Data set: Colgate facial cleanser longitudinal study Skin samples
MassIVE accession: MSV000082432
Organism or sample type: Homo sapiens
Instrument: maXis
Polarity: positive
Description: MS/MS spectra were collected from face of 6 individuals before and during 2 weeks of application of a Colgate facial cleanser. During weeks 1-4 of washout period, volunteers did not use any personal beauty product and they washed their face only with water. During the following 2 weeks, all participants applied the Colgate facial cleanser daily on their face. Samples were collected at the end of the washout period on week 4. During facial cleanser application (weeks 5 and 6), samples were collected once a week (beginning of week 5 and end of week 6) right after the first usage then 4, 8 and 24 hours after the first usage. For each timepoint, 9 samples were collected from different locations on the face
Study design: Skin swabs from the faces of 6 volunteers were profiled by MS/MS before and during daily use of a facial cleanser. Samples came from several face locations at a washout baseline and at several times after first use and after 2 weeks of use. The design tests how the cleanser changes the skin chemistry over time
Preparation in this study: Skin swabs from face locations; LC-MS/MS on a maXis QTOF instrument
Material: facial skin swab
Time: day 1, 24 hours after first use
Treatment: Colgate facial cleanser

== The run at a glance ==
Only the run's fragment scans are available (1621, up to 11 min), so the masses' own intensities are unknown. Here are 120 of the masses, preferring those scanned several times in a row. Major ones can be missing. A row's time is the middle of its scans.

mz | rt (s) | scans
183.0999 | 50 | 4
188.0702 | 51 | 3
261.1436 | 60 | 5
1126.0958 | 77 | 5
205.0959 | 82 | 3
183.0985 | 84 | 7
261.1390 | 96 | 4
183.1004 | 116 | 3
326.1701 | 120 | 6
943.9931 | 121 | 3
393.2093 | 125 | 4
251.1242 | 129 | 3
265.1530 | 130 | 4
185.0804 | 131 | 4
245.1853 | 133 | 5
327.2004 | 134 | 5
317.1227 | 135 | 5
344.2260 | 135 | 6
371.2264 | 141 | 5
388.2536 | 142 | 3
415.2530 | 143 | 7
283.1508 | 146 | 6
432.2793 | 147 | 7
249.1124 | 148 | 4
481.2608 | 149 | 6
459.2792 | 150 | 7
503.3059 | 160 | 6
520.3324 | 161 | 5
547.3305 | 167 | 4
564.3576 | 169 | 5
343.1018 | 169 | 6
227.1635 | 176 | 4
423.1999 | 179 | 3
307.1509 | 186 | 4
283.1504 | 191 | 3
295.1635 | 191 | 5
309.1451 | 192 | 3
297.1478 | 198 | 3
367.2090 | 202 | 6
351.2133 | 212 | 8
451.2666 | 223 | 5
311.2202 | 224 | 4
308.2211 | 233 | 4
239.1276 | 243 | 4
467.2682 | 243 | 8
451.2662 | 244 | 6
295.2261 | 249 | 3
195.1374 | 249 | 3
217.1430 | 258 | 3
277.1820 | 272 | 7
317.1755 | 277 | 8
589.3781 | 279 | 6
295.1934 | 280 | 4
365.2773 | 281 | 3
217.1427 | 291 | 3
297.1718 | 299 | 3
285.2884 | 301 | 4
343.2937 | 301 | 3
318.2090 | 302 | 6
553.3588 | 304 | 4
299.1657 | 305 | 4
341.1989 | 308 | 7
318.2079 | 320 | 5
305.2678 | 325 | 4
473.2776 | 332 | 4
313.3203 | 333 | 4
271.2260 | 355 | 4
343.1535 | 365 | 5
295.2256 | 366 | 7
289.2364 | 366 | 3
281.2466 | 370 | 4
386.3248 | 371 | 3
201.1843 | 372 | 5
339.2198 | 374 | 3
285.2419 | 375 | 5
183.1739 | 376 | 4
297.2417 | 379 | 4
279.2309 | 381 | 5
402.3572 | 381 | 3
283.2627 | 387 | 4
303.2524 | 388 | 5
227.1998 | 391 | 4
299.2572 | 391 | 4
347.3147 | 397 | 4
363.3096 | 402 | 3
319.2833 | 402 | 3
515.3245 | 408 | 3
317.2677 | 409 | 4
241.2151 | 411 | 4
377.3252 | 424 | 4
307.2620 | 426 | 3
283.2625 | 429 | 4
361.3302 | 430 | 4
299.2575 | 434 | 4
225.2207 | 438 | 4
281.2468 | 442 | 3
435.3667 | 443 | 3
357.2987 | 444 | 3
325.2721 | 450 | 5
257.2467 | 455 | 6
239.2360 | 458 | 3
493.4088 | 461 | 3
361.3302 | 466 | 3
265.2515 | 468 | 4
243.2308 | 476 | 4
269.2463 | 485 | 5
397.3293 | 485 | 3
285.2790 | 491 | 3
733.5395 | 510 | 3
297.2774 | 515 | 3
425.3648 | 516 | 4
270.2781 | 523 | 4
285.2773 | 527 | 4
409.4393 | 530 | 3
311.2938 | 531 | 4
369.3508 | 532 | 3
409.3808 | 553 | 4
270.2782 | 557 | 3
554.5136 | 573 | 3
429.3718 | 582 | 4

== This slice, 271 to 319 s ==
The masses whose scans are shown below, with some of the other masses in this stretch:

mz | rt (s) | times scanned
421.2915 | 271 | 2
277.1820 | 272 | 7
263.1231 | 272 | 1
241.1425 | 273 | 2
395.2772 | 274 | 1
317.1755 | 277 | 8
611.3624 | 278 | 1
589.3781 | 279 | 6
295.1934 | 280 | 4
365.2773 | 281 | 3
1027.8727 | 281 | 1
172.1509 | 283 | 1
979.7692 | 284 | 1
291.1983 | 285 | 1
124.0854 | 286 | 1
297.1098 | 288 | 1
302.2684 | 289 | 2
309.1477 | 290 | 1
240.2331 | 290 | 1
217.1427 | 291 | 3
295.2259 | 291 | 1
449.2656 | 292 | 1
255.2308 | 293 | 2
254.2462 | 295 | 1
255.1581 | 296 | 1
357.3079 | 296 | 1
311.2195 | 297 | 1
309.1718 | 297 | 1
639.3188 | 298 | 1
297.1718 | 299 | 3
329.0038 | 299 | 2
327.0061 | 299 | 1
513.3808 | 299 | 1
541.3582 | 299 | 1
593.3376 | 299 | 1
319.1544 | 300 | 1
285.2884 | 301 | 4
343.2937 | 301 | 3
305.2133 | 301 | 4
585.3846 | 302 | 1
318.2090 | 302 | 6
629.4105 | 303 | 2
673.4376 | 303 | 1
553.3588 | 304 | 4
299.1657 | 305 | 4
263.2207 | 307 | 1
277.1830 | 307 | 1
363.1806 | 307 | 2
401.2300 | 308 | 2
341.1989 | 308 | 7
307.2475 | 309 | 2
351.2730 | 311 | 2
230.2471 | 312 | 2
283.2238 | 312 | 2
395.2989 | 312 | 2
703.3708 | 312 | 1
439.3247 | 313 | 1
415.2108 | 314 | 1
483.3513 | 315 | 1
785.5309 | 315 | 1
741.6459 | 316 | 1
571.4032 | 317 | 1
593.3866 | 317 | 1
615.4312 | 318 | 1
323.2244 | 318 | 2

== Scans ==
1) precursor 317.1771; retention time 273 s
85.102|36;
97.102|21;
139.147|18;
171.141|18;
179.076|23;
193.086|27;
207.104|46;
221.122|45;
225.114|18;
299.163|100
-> Best ion formula, uncertain: C14H30NaO4S+. Another ion of the same compound would help confirm this. Confidence 0.66.
Fragment ions:
- m/z 85.102 C6H13+
- m/z 139.147 C10H19+
- m/z 207.104 C9H19O3S+ (C5H11NaO lost)
- m/z 221.122 C10H21O3S+ (C4H9NaO lost)
- m/z 225.114 C9H21O4S+ (C5H9Na lost)
- m/z 299.163 C14H28NaO3S+ (H2O lost)

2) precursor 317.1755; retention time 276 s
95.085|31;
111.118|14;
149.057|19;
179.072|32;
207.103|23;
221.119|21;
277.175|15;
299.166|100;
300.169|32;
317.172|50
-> Best ion formula, uncertain: C19H25O4+. This scan alone may not settle the call.

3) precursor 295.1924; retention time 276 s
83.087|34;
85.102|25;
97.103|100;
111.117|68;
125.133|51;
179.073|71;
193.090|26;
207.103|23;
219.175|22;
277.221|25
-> Best ion formula, uncertain: C14H31O4S+.

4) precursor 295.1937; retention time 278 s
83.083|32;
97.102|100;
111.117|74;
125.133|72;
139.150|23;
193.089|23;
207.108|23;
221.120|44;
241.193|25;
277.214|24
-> Best ion formula, uncertain: C14H31O4S+. Confidence 0.87.
Fragment ions:
- m/z 97.102 C7H13+
- m/z 111.117 C8H15+
- m/z 125.133 C9H17+
- m/z 193.089 C8H17O3S+ (C6H14O lost)
- m/z 221.120 C10H21O3S+ (C4H10O lost)
Chance of each structure for C14H30O4S [M+H]+:
- 0.10 sodium-tetradecyl-sulfate, CCCCC(CC)CCC(CC(C)C)OS(=O)(=O)O
- 0.06 5-hydroxytetradecane-7-sulfonic acid, CCCCCCCC(CC(O)CCCC)S(=O)(=O)O
- 0.06 7-hydroxytetradecane-5-sulfonic acid, CCCCCCCC(O)CC(CCCC)S(=O)(=O)O
- 0.05 6-hydroxytetradecane-4-sulfonic acid, CCCCCCCCC(O)CC(CCC)S(=O)(=O)O
- 0.04 12-hydroxytetradecane-7-sulfonic acid, CCCCCCC(CCCCC(O)CC)S(=O)(=O)O
- 0.69 something else

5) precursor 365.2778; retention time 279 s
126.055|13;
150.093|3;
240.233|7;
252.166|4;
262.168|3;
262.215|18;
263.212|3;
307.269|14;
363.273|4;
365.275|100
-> Lauramidopropyl betaine, CCCCCCCCCCCC(=O)NCCC[N+](C)(C)CC(=O)[O-] or a close isomer (C19H38N2O3, [M+Na]+). This scan alone may not settle the call. Confidence 0.93.
Fragment ions:
- m/z 126.055 C6H8NO2+
- m/z 240.233 C15H30NO+ (C4H8NNaO2 lost)
- m/z 263.212 C16H27N2O+

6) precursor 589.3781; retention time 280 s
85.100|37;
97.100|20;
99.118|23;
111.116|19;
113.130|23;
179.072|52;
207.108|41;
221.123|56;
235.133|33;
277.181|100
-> Best ion formula, uncertain: C28H61O8S2+. Another ion of the same compound would help confirm this. Confidence 0.69.
Fragment ions:
- m/z 85.100 C6H13+
- m/z 99.118 C7H15+
- m/z 111.116 C8H15+
- m/z 179.072 C7H15O3S+
- m/z 235.133 C14H19O3+

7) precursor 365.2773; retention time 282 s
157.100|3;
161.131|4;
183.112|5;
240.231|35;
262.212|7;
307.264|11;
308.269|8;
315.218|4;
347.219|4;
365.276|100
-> [M+Na]+ of C19H38N2O3; probably Lauramidopropyl betaine, CCCCCCCCCCCC(=O)NCCC[N+](C)(C)CC(=O)[O-] or a near isomer. Confidence 0.88. Likely class: Carboxylic acids and derivatives. This scan alone may not settle the call.
Fragment ions:
- m/z 161.131 C12H17+
- m/z 183.112 C9H15N2O2+
- m/z 240.231 C15H30NO+ (C4H8NNaO2 lost)
- m/z 262.212 C15H29NNaO+ (C4H9NO2 lost)
- m/z 365.276 C19H38N2NaO3+ precursor

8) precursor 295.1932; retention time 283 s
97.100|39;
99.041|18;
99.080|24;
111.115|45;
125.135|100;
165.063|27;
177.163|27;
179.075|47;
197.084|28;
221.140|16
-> Likely formula C14H30O4S ([M+H]+, ion C14H31O4S+). Some main peaks are unassigned, so the spectrum may be mixed.

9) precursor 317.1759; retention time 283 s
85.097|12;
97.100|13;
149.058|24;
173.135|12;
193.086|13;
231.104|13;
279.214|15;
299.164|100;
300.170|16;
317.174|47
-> Comes out with scan 8, and the two masses fit one molecule, C14H30O4S, as [M+H]+ there and [M+Na]+ here. Going by this scan only: Best ion formula, uncertain: C19H25O4+. This scan alone may not settle the call. Confidence 0.79.
Fragment ions:
- m/z 97.100 C7H13+
- m/z 193.086 C11H13O3+ (C8H12O lost)
- m/z 299.164 C19H23O3+ (H2O lost)
- m/z 317.174 C19H25O4+ precursor

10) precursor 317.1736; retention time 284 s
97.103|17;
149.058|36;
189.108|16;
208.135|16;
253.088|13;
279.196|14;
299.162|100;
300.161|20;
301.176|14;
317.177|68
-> Elutes with scan 8, and the two masses fit one molecule, C14H30O4S, as [M+H]+ there and [M+Na]+ here. So this ion is probably C14H30NaO4S+.

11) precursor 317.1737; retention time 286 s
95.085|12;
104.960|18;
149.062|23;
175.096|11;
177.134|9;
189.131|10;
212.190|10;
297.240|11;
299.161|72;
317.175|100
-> Elutes with scan 8, and the two masses fit one molecule, C14H30O4S, as [M+H]+ there and [M+Na]+ here. Without that clue: Composition C19H25O4+; not identified further. This scan alone may not settle the call.

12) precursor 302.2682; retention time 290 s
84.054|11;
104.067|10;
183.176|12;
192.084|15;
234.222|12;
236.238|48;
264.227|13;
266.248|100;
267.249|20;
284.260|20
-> Ranked ion formulas (unconfirmed): C17H36NO3+, score 0.85. The first would be C17H35NO3 as [M+H]+. Under C17H36NO3+: fragments: 284.260 C17H34NO2+, 266.248 C17H32NO+, 236.238 C16H30N+, 234.222 C16H28N+. Mass differences fit 2 H2O to 266.248.

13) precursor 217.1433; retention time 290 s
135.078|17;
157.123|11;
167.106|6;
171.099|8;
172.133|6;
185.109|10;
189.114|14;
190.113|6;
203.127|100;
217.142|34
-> Likely formula C11H20O4 ([M+H]+, ion C11H21O4+). This scan alone may not settle the call. Confidence 0.93.
Fragment ions:
- m/z 157.123 C9H17O2+ (C2H4O2 lost)
- m/z 167.106 C10H15O2+
- m/z 203.127 C10H19O4+ (CH2 lost)
- m/z 217.142 C11H21O4+ precursor
Chance of each structure for C11H20O4 [M+H]+:
- 0.37 Dimethyl azelate, COC(=O)CCCCCCCC(=O)OC
- 0.05 Undecanedioic acid, O=C(O)CCCCCCCCCC(=O)O
- 0.04 10-Methoxy-10-oxodecanoic acid, COC(=O)CCCCCCCCC(=O)O
- 0.54 something else

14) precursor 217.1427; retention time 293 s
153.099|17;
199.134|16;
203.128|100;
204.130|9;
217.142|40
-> Likely formula C11H20O4 ([M+H]+, ion C11H21O4+). This scan alone may not settle the call. Confidence 0.92.
Fragment ions:
- m/z 199.134 C11H19O3+ (H2O lost)
- m/z 203.128 C10H19O4+ (CH2 lost)
- m/z 217.142 C11H21O4+ precursor
Chance of each structure for C11H20O4 [M+H]+:
- 0.37 Dimethyl azelate, COC(=O)CCCCCCCC(=O)OC
- 0.05 Undecanedioic acid, O=C(O)CCCCCCCCCC(=O)O
- 0.04 10-Methoxy-10-oxodecanoic acid, COC(=O)CCCCCCCCC(=O)O
- 0.54 something else

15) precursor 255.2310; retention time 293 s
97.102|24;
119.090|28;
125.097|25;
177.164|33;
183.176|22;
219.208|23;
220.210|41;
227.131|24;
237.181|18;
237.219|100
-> Composition C16H31O2+; not identified further. This scan alone may not settle the call.

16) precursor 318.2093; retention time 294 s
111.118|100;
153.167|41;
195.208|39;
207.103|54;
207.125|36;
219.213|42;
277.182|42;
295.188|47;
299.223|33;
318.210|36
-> Best ion formula, uncertain: C16H32NO3S+. This scan alone may not settle the call. Some main peaks are unassigned, so the spectrum may be mixed.

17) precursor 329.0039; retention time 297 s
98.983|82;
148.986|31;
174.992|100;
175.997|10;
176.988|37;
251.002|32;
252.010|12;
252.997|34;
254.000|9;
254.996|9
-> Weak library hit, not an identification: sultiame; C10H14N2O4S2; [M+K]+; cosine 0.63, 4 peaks.

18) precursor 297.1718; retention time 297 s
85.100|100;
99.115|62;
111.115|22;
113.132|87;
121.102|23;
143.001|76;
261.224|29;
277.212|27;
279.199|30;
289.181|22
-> By mass alone: 121.102 C9H13+, 113.132 C8H17+, 111.115 C8H15+, 85.100 C6H13+.

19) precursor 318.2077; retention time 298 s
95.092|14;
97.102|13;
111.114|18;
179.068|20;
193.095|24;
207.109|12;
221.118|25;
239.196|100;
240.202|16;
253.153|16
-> Best ion formula, uncertain: C16H32NO3S+. This scan alone may not settle the call. Some main peaks are unassigned, so the spectrum may be mixed.

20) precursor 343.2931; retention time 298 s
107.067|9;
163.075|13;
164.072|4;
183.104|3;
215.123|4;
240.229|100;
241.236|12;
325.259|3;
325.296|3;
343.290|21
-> Best ion formula, uncertain: C19H39N2O3+. This scan alone may not settle the call. Some main peaks are unassigned, so the spectrum may be mixed.

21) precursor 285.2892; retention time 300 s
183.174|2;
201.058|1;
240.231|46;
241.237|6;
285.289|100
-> [M+H]+ of C17H36N2O; probably N-[3-(Dimethylamino)propyl]dodecanamide, CCCCCCCCCCCC(=O)NCCCN(C)C or a near isomer. Confidence 0.90. Likely class: Fatty Acyls.
Fragment ions:
- m/z 240.231 C15H30NO+ (C2H7N lost)
- m/z 285.289 C17H37N2O+ precursor

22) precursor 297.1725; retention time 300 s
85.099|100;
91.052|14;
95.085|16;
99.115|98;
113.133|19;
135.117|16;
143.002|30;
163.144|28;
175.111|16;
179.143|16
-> By mass alone: 135.117 C10H15+, 113.133 C8H17+, 99.115 C7H15+, 95.085 C7H11+.

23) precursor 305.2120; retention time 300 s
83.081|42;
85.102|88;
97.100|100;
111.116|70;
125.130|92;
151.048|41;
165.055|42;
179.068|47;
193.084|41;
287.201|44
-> Best ion formula, uncertain: C19H29O3+. Some main peaks are unassigned, so the spectrum may be mixed.

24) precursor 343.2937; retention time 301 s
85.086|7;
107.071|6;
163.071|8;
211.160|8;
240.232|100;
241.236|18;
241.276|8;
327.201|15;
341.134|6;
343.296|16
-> Composition C19H39N2O3+; not identified further. Confidence 0.98. Likely class: Carboxylic acids and derivatives. This scan alone may not settle the call.
Fragment ions:
- m/z 107.071 C4H11O3+
- m/z 240.232 C15H30NO+ (C4H9NO2 lost)
- m/z 343.296 C19H39N2O3+ precursor

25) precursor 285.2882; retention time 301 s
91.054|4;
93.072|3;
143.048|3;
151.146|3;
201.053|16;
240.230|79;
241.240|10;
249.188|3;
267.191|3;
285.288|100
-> Composition C17H37N2O+; not identified further. This scan alone may not settle the call.

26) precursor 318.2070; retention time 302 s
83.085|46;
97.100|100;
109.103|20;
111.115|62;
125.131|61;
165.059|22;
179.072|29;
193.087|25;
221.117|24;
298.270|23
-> Best ion formula, uncertain: C16H32NO3S+. This scan alone may not settle the call. Some main peaks are unassigned, so the spectrum may be mixed.

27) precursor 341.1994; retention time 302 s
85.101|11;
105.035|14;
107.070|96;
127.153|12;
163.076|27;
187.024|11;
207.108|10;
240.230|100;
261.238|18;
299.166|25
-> Best ion formula, uncertain: C15H33O6S+. This scan alone may not settle the call.

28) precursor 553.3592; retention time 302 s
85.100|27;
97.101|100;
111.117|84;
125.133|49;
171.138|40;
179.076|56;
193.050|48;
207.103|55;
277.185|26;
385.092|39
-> By mass alone: 125.133 C9H17+, 111.117 C8H15+, 97.101 C7H13+, 85.100 C6H13+.

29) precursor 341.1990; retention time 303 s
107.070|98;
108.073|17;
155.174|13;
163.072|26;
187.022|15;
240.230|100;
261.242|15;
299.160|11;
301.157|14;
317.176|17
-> Best ion formula, uncertain: C15H33O6S+. This scan alone may not settle the call.

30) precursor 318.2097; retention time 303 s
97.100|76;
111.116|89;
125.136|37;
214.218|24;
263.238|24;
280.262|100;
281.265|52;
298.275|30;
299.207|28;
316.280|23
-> Best ion formula, uncertain: C16H32NO3S+. This scan alone may not settle the call. Some main peaks are unassigned, so the spectrum may be mixed.

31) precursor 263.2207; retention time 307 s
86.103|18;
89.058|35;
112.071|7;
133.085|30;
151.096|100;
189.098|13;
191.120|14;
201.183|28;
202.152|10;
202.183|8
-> [M+H]+ of C14H30O4, probably 2-[2-(2-octoxyethoxy)ethoxy]ethanol, CCCCCCCCOCCOCCOCCO. Confidence 0.71. Likely class: Organooxygen compounds. This scan alone may not settle the call.
Fragment ions:
- m/z 151.096 C6H15O4+ from *OCCOCCOCCO
Chance of each structure for C14H30O4 [M+H]+:
- 0.71 2-[2-(2-octoxyethoxy)ethoxy]ethanol, CCCCCCCCOCCOCCOCCO
- 0.03 2-[2-[2-(2-ethylhexoxy)ethoxy]ethoxy]ethanol, CCCCC(CC)COCCOCCOCCO
- 0.26 something else

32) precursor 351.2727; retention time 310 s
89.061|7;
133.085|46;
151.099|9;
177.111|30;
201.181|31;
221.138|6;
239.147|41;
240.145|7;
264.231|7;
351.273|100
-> Likely formula C18H38O6 ([M+H]+, ion C18H39O6+). Confidence 0.94. Likely class: Organooxygen compounds.
Fragment ions:
- m/z 89.061 C4H9O2+
- m/z 133.085 C6H13O3+
- m/z 177.111 C8H17O4+ (C10H22O2 lost)
- m/z 221.138 C10H21O5+ (C8H18O lost)
- m/z 239.147 C10H23O6+ (C8H16 lost)
- m/z 351.273 C18H39O6+ precursor
Chance of each structure for C18H38O6 [M+H]+:
- 0.26 3,6,9,12,15-Pentaoxatricosan-1-ol, CCCCCCCCOCCOCCOCCOCCOCCO
- 0.74 something else

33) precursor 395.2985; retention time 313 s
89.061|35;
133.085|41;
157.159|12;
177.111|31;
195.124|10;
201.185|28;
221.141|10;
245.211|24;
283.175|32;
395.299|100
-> Likely formula C20H42O7 ([M+H]+, ion C20H43O7+). Confidence 0.96. Likely class: Organooxygen compounds.
Fragment ions:
- m/z 89.061 C4H9O2+
- m/z 133.085 C6H13O3+
- m/z 157.159 C10H21O+
- m/z 177.111 C8H17O4+
- m/z 201.185 C12H25O2+ (C8H18O5 lost)
- m/z 245.211 C14H29O3+ (C6H14O4 lost)
- m/z 283.175 C12H27O7+ (C8H16 lost)
- m/z 395.299 C20H43O7+ precursor
Chance of each structure for C20H42O7 [M+H]+:
- 0.27 CCCCCCCCOCCOCCOCCOCCOCCOCCO
- 0.73 something else

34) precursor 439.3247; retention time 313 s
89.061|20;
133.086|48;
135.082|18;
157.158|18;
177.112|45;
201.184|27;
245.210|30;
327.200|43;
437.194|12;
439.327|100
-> Likely formula C22H46O8 ([M+H]+, ion C22H47O8+). Confidence 0.95. Likely class: Organooxygen compounds.
Fragment ions:
- m/z 89.061 C4H9O2+
- m/z 133.086 C6H13O3+
- m/z 157.158 C10H21O+
- m/z 177.112 C8H17O4+
- m/z 201.184 C12H25O2+
- m/z 245.210 C14H29O3+ (C8H18O5 lost)
- m/z 327.200 C14H31O8+ (C8H16 lost)
- m/z 439.327 C22H47O8+ precursor
Chance of each structure for C22H46O8 [M+H]+:
- 0.27 CCCCCCCCOCCOCCOCCOCCOCCOCCOCCO
- 0.73 something else

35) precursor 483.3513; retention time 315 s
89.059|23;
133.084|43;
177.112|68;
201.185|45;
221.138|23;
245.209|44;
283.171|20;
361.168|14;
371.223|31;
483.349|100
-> Likely formula C24H50O9 ([M+H]+, ion C24H51O9+). Confidence 0.93. Likely class: Organooxygen compounds.
Fragment ions:
- m/z 89.059 C4H9O2+
- m/z 133.084 C6H13O3+
- m/z 177.112 C8H17O4+
- m/z 201.185 C12H25O2+
- m/z 221.138 C10H21O5+
- m/z 245.209 C14H29O3+
- m/z 483.349 C24H51O9+ precursor
Chance of each structure for C24H50O9 [M+H]+:
- 0.26 CCCCCCCCOCCOCCOCCOCCOCCOCCOCCOCCO
- 0.74 something else

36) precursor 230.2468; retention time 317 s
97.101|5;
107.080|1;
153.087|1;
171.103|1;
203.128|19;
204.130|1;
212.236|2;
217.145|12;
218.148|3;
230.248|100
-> Best ion formula, uncertain: C14H32NO+.

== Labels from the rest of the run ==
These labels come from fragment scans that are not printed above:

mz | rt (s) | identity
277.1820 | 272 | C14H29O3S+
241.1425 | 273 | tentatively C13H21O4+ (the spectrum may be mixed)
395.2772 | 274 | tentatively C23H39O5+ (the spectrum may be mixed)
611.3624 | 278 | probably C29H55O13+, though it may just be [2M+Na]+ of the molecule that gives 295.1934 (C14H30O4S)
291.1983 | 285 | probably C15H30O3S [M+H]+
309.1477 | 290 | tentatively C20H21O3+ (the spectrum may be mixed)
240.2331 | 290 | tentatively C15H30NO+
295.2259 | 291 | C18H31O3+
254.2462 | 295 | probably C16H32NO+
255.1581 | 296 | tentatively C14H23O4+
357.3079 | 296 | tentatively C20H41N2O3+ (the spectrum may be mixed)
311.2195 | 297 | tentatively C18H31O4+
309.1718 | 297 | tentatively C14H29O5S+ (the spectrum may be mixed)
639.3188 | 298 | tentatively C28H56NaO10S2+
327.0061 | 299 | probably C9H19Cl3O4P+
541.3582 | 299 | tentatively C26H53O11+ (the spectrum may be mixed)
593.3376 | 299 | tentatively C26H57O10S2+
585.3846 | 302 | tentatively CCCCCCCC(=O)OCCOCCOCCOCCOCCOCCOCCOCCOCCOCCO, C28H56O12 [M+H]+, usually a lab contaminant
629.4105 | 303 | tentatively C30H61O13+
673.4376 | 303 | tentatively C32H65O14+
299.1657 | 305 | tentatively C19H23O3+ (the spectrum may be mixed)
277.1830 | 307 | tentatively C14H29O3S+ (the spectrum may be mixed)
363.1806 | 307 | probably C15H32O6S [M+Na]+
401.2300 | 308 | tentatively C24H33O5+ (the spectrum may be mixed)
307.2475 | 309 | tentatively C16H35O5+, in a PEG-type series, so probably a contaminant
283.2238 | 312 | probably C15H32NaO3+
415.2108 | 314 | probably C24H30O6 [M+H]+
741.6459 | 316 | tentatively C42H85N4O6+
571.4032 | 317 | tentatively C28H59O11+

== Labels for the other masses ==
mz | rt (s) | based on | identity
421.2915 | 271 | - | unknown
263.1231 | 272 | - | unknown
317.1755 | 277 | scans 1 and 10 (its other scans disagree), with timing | probably [M+Na]+ of the molecule that gives 295.1934 (C14H30O4S)
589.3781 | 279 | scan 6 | tentatively C28H61O8S2+
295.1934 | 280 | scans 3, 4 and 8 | probably C14H30O4S [M+H]+ (the spectrum may be mixed)
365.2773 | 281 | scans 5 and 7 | likely Lauramidopropyl betaine or an isomer, C19H38N2O3 [M+Na]+, usually a lab contaminant
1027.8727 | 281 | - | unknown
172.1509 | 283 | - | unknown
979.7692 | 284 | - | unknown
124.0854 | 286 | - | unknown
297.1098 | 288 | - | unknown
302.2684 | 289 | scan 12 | unknown
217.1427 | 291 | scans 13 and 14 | probably C11H20O4 [M+H]+
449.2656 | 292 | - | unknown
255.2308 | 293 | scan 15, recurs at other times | probably C16H31O2+ (perhaps background, or a peak's tail)
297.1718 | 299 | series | probably an ethoxylated polymer, one of a series 44.026 Da apart in neutral mass
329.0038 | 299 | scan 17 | unknown
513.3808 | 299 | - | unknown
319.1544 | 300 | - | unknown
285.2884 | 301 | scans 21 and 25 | likely N-[3-(Dimethylamino)propyl]dodecanamide or an isomer, C17H36N2O [M+H]+, usually a lab contaminant
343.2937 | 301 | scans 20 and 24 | tentatively C19H39N2O3+ (the spectrum may be mixed)
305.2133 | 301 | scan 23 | tentatively C19H29O3+ (the spectrum may be mixed)
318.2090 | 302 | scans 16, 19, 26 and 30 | tentatively C16H32NO3S+ (the spectrum may be mixed)
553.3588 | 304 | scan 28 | unknown
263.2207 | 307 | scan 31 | likely 2-[2-(2-octoxyethoxy)ethoxy]ethanol, C14H30O4 [M+H]+, usually a lab contaminant
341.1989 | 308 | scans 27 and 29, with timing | probably [M+H]+ of the molecule that gives 363.1806 (C15H32O6S)
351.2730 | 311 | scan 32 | probably C18H38O6 [M+H]+, in a PEG-type series, so probably a contaminant
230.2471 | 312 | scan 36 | tentatively C14H32NO+
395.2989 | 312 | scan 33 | probably C20H42O7 [M+H]+, in a PEG-type series, so probably a contaminant
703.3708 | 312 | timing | probably [2M+Na]+ of the molecule that gives 363.1806 (C15H32O6S)
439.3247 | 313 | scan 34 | probably C22H46O8 [M+H]+, in a PEG-type series, so probably a contaminant
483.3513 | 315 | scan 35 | probably C24H50O9 [M+H]+, in a PEG-type series, so probably a contaminant
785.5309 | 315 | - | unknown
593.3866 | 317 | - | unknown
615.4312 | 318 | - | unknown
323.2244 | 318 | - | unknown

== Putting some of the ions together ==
- At 280 s, 2 masses probably come from one molecule, C14H30O4S: 295.1934 [M+H]+ and 317.1755 [M+Na]+.
- At 307 s, 3 masses probably come from one molecule, C15H32O6S: 363.1806 [M+Na]+, 341.1989 [M+H]+ and 703.3708 [2M+Na]+.